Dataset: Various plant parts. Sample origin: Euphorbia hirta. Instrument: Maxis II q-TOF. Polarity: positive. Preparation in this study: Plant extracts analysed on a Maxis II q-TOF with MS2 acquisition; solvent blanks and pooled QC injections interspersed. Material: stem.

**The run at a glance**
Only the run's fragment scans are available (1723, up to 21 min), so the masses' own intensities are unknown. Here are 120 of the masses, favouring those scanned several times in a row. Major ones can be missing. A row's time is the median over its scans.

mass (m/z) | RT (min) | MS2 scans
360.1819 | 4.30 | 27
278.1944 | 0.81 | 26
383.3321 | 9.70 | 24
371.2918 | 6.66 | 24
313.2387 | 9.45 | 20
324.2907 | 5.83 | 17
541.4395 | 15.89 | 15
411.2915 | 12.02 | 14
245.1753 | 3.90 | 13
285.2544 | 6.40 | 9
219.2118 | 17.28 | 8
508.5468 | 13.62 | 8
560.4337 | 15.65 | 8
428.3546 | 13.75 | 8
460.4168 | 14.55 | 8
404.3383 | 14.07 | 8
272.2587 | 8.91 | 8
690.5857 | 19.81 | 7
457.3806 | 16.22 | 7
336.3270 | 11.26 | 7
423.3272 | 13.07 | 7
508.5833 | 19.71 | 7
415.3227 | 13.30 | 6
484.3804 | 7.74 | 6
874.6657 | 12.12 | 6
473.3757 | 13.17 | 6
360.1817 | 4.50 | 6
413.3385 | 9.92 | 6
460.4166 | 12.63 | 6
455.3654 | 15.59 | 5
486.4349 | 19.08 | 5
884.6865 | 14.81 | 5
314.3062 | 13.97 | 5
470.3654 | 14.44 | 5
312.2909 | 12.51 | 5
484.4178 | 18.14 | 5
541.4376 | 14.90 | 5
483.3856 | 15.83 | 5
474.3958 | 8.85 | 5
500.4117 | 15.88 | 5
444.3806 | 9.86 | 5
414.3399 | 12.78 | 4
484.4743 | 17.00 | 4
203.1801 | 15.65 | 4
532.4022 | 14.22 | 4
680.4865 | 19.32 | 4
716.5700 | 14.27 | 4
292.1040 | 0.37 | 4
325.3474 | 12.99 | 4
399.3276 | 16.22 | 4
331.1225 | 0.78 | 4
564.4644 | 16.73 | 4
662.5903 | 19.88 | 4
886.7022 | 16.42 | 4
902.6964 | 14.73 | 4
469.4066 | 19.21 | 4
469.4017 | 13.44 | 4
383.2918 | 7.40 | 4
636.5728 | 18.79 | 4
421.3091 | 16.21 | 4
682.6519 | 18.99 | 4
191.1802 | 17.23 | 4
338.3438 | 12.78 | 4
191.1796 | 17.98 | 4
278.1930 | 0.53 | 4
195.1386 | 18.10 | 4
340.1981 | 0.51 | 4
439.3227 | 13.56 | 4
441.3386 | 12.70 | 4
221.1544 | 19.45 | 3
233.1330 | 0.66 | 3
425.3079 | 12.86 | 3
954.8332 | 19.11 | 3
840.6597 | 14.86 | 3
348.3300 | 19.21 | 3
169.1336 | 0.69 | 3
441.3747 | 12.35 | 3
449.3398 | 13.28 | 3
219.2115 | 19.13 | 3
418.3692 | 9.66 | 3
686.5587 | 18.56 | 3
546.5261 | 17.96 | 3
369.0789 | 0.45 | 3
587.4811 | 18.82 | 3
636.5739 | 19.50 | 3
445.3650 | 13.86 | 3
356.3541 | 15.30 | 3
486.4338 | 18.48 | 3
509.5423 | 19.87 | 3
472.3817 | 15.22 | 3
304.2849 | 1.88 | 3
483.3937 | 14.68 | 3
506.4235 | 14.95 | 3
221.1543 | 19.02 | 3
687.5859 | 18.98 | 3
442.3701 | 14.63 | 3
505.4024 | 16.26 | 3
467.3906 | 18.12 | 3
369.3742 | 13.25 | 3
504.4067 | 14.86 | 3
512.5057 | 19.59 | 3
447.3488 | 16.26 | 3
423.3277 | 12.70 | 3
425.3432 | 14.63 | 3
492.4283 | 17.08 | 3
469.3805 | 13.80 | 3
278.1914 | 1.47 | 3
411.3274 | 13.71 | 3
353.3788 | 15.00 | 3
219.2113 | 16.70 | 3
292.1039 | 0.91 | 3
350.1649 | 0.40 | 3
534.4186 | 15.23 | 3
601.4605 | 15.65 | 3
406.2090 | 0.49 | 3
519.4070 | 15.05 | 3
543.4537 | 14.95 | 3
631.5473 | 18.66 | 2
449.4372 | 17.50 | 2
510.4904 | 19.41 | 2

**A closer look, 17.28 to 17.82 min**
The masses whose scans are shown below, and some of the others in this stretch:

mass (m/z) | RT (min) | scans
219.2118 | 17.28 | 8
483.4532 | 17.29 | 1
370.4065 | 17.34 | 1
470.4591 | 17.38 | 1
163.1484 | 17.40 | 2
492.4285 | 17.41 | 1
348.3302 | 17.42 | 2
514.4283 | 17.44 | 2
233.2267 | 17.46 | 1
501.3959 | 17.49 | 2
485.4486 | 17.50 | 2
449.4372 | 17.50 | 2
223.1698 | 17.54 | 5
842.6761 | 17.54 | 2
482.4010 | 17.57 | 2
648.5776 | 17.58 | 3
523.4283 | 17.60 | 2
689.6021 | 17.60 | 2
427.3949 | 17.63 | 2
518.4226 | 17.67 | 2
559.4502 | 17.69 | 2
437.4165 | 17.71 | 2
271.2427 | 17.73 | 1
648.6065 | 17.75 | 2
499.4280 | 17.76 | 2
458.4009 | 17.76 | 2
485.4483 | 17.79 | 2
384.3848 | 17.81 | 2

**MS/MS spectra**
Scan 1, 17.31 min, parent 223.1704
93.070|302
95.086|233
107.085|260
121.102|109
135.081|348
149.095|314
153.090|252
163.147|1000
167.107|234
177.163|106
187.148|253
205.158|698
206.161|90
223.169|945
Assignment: Likely formula C14H22O2 ([M+H]+, ion C14H23O2+). Estimated probability 0.90.
Fragment ions: 93.070: C7H9+ | 95.086: C7H11+ | 107.085: C8H11+ | 149.095: C10H13O+ | 153.090: C9H13O2+ | 163.147: C12H19+ | 167.107: C10H15O2+ | 177.163: C13H21+ | 187.148: C14H19+ | 205.158: C14H21O+ | 223.169: C14H23O2+ precursor

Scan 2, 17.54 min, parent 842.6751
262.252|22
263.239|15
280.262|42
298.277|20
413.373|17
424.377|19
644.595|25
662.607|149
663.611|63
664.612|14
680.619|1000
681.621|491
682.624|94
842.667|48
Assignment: Composition C48H92NO10+; not identified further. Estimated probability 0.96.
Fragment ions: 280.262: C18H34NO+ | 662.607: C42H80NO4+ | 680.619: C42H82NO5+ | 842.667: C48H92NO10+ precursor

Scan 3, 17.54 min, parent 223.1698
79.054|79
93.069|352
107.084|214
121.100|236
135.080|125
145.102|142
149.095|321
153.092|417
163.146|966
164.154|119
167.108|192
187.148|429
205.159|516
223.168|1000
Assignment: Ion formula probably C14H23O2+. This spectrum alone may not be enough to confirm it.

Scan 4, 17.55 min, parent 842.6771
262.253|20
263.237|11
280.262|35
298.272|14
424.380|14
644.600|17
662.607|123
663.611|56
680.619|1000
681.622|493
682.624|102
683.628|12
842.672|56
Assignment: Composition C48H92NO10+; not identified further. Estimated probability 0.96.
Fragment ions: 662.607: C42H80NO4+ | 680.619: C42H82NO5+ | 842.672: C48H92NO10+ precursor

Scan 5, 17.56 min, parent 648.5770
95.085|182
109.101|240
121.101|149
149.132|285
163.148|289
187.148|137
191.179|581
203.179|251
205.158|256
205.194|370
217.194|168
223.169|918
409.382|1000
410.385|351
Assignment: Ion formula probably C44H74NO2+. Estimated probability 0.65.
Fragment ions: 95.085: C7H11+ | 109.101: C8H13+ | 163.148: C12H19+ | 187.148: C14H19+ | 191.179: C14H23+ | 203.179: C15H23+ | 205.158: C14H21O+ | 205.194: C15H25+ | 217.194: C16H25+ | 223.169: C14H23O2+ | 409.382: C30H49+

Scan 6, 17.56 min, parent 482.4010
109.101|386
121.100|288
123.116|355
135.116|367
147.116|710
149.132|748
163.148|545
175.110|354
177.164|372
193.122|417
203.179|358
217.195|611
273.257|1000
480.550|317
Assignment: Likely formula C32H48O2 ([M+NH4]+, ion C32H52NO2+). Estimated probability 0.82.
Fragment ions: 109.101: C8H13+ | 147.116: C11H15+ | 163.148: C12H19+ | 175.110: C12H15O+ | 177.164: C13H21+ | 193.122: C12H17O2+ | 203.179: C15H23+ | 217.195: C16H25+ | 273.257: C20H33+

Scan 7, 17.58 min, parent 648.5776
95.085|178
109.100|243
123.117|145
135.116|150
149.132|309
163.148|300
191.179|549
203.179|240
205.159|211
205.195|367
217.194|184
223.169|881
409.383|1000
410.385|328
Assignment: Low-mass fragments fit 163.148 C12H19+, 109.100 C8H13+, 95.085 C7H11+. Candidate ion formulas, none certain: C41H78NO2S+ 0.08.

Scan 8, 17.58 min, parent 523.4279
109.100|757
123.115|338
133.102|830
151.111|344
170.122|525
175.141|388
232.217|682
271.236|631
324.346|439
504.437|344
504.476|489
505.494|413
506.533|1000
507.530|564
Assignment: Ion formula probably C34H55N2O2+. This ion alone may not settle the call.

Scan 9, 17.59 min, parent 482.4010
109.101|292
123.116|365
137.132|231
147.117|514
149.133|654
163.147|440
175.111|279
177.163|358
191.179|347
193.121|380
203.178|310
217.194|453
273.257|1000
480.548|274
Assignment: Likely formula C32H48O2 ([M+NH4]+, ion C32H52NO2+). Estimated probability 0.82.
Fragment ions: 109.101: C8H13+ | 137.132: C10H17+ | 147.117: C11H15+ | 163.147: C12H19+ | 175.111: C12H15O+ | 177.163: C13H21+ | 191.179: C14H23+ | 193.121: C12H17O2+ | 203.178: C15H23+ | 217.194: C16H25+ | 273.257: C20H33+

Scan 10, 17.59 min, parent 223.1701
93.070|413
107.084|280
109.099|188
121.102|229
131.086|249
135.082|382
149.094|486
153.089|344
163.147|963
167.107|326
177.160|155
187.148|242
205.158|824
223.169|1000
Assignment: Ion formula probably C14H23O2+. This spectrum alone may not be enough to confirm it.

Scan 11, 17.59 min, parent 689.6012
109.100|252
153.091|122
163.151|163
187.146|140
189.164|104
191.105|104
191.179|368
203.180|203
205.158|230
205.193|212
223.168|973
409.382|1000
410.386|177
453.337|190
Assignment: Low-mass fragments fit 109.100 C8H13+. Candidate ion formulas, none certain: C46H77N2O2+ 0.34.

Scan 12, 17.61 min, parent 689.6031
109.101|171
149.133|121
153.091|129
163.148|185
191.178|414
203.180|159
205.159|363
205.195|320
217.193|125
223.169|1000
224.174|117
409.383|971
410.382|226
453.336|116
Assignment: Low-mass fragments fit 163.148 C12H19+, 153.091 C9H13O2+, 109.101 C8H13+.

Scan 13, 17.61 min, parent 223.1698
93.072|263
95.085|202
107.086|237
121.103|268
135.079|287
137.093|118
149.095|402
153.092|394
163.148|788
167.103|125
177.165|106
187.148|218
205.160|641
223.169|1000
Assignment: Ion formula probably C14H23O2+. This spectrum alone may not be enough to confirm it. Estimated probability 0.60.
Fragment ions: 95.085: C7H11+ | 107.086: C8H11+ | 135.079: C9H11O+ | 149.095: C10H13O+ | 163.148: C12H19+ | 187.148: C14H19+ | 223.169: C14H23O2+ precursor

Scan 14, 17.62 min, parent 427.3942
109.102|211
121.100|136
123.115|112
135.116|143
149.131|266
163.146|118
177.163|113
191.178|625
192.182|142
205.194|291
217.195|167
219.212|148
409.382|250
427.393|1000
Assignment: Likely formula C30H50O ([M+H]+, ion C30H51O+). Estimated probability 0.86. Class: Prenol lipids.
Fragment ions: 177.163: C13H21+ | 191.178: C14H23+ | 205.194: C15H25+ | 217.195: C16H25+ | 409.382: C30H49+ | 427.393: C30H51O+ precursor

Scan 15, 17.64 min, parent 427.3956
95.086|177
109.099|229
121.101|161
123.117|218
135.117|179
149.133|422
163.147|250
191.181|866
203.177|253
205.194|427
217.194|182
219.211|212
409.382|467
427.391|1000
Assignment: Likely formula C30H50O ([M+H]+, ion C30H51O+). Estimated probability 0.86. Class: Prenol lipids.
Fragment ions: 95.086: C7H11+ | 163.147: C12H19+ | 205.194: C15H25+ | 217.194: C16H25+ | 219.211: C16H27+ | 409.382: C30H49+ | 427.391: C30H51O+ precursor

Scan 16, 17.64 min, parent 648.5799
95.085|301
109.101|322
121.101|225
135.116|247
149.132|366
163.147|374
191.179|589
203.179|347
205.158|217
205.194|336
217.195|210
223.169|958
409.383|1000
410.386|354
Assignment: Low-mass fragments fit 163.147 C12H19+, 109.101 C8H13+, 95.085 C7H11+.

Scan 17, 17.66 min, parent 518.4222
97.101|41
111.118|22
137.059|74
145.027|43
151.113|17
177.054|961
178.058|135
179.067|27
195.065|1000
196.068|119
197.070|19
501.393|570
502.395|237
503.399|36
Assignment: Likely formula C32H52O4 ([M+NH4]+, ion C32H56NO4+). Estimated probability 0.85.
Candidates for C32H52O4 [M+NH4]+, with the chance of each: CCCCCCCCC=CCCCCCCCCCCCCOC(=O)C=Cc1ccc(O)c(OC)c1 (in silico), p=0.17 | none of these, p=0.83
Fragment ions: 97.101: C7H13+ | 137.059: C8H9O2+ | 177.054: C10H9O3+ | 195.065: C10H11O4+ | 501.393: C32H53O4+

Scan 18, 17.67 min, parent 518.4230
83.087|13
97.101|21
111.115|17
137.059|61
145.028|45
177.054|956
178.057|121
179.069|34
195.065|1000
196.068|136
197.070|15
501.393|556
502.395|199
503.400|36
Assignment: Likely formula C32H52O4 ([M+NH4]+, ion C32H56NO4+). Estimated probability 0.85. Class: Cinnamic acids and derivatives.
Candidates for C32H52O4 [M+NH4]+, with the chance of each: CCCCCCCCC=CCCCCCCCCCCCCOC(=O)C=Cc1ccc(O)c(OC)c1 (in silico), p=0.17 | none of these, p=0.83
Fragment ions: 137.059: C8H9O2+ | 145.028: C9H5O2+ | 177.054: C10H9O3+ | 195.065: C10H11O4+ | 501.393: C32H53O4+

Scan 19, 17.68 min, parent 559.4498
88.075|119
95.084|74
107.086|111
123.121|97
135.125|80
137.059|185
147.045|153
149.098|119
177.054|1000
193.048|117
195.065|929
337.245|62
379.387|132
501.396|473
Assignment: Ion formula probably C34H59N2O4+. This ion alone may not settle the call. Estimated probability 0.82.
Fragment ions: 88.075: C4H10NO+ | 95.084: C7H11+ | 137.059: C8H9O2+ | 177.054: C10H9O3+ | 195.065: C10H11O4+

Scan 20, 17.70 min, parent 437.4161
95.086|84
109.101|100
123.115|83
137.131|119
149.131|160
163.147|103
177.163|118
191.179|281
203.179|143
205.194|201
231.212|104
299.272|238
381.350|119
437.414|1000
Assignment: Losses from the precursor: C4H8 to 381.350. Candidate ion formulas, none certain: C32H53+ 0.72. Under C32H53+: assigned product ions: 381.350 C28H45+, 299.272 C22H35+, 205.194 C15H25+, 203.179 C15H23+, 191.179 C14H23+, 177.163 C13H21+, 163.147 C12H19+, 137.131 C10H17+, 109.101 C8H13+, 95.086 C7H11+.

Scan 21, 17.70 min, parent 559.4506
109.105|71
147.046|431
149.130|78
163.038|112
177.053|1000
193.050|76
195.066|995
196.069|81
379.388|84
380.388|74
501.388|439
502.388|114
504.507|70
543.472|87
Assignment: Ion formula probably C34H59N2O4+. This ion alone may not settle the call.

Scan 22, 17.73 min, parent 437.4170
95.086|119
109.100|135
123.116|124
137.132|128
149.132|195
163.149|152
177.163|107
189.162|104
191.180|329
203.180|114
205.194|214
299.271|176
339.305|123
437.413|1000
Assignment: Candidate ion formulas, none certain: C32H53+ 0.62. Under C32H53+: assigned ions: 339.305 C25H39+, 299.271 C22H35+, 205.194 C15H25+, 203.180 C15H23+, 191.180 C14H23+, 189.162 C14H21+, 177.163 C13H21+, 137.132 C10H17+, 109.100 C8H13+, 95.086 C7H11+.

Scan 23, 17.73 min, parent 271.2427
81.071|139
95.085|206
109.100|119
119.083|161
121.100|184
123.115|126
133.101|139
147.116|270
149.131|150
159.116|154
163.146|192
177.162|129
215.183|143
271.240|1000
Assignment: Composition C20H31+; not identified further. Estimated probability 1.00.
Fragment ions: 95.085: C7H11+ | 133.101: C10H13+ | 147.116: C11H15+ | 159.116: C12H15+ | 177.162: C13H21+ | 271.240: C20H31+ precursor

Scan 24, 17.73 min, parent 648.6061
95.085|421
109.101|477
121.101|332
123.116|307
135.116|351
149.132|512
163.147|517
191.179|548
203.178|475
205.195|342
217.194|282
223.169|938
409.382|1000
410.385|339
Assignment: Low-mass fragments fit 163.147 C12H19+, 109.101 C8H13+, 95.085 C7H11+.

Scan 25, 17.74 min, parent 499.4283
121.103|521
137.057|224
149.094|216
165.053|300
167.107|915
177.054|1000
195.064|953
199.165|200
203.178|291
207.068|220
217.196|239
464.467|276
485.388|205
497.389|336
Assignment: Ion formula probably C32H55N2O2+. This ion alone may not settle the call. Much of the strong signal is not assigned to this ion.

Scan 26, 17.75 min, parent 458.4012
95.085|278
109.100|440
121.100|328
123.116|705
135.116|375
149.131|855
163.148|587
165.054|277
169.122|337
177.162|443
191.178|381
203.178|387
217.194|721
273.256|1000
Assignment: Likely formula C30H48O2 ([M+NH4]+, ion C30H52NO2+). Estimated probability 0.92. Class: Prenol lipids.
Fragment ions: 95.085: C7H11+ | 109.100: C8H13+ | 163.148: C12H19+ | 169.122: C10H17O2+ | 177.162: C13H21+ | 191.178: C14H23+ | 203.178: C15H23+ | 217.194: C16H25+ | 273.256: C20H33+

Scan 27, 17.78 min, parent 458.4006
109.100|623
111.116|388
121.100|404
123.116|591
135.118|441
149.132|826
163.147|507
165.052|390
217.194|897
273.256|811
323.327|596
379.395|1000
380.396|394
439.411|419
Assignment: Likely formula C30H48O2 ([M+NH4]+, ion C30H52NO2+). Estimated probability 0.88.
Fragment ions: 111.116: C8H15+ | 163.147: C12H19+ | 217.194: C16H25+ | 273.256: C20H33+

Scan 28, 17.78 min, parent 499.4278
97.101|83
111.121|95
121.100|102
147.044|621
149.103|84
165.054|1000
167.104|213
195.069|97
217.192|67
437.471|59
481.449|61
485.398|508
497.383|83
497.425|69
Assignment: Composition C32H55N2O2+; not identified further. This ion alone may not settle the call. Much of the strong signal is not assigned to this ion.

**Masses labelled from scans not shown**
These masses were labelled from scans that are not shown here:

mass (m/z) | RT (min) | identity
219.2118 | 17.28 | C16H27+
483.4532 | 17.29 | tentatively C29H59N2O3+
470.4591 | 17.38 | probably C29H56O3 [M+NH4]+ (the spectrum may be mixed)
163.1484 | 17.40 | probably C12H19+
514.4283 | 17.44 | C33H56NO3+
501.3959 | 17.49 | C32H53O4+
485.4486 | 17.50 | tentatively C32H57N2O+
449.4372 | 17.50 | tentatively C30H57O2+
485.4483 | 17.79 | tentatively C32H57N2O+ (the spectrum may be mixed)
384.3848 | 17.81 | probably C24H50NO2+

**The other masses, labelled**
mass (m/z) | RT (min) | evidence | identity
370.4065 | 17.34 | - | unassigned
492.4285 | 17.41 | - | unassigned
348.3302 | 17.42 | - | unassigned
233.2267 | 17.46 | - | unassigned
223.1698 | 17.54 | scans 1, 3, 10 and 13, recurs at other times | probably C14H22O2 [M+H]+ (perhaps background, or a peak's tail)
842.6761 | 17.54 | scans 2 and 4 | C48H92NO10+
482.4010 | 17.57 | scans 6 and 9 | probably C32H48O2 [M+NH4]+
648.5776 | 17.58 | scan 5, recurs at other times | tentatively C44H74NO2+ (perhaps background, or a peak's tail)
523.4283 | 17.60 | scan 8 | tentatively C34H55N2O2+
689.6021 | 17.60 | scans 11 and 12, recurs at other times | unassigned (perhaps background, or a peak's tail)
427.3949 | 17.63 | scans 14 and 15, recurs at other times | probably C30H50O [M+H]+ (perhaps background, or a peak's tail)
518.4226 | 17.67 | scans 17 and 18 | probably C32H52O4 [M+NH4]+
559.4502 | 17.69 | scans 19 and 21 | tentatively C34H59N2O4+
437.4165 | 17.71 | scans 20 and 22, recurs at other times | unassigned (perhaps background, or a peak's tail)
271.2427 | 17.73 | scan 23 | C20H31+
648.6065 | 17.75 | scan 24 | unassigned
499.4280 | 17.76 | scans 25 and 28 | tentatively C32H55N2O2+ (the spectrum may be mixed)
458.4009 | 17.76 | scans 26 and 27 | probably C30H48O2 [M+NH4]+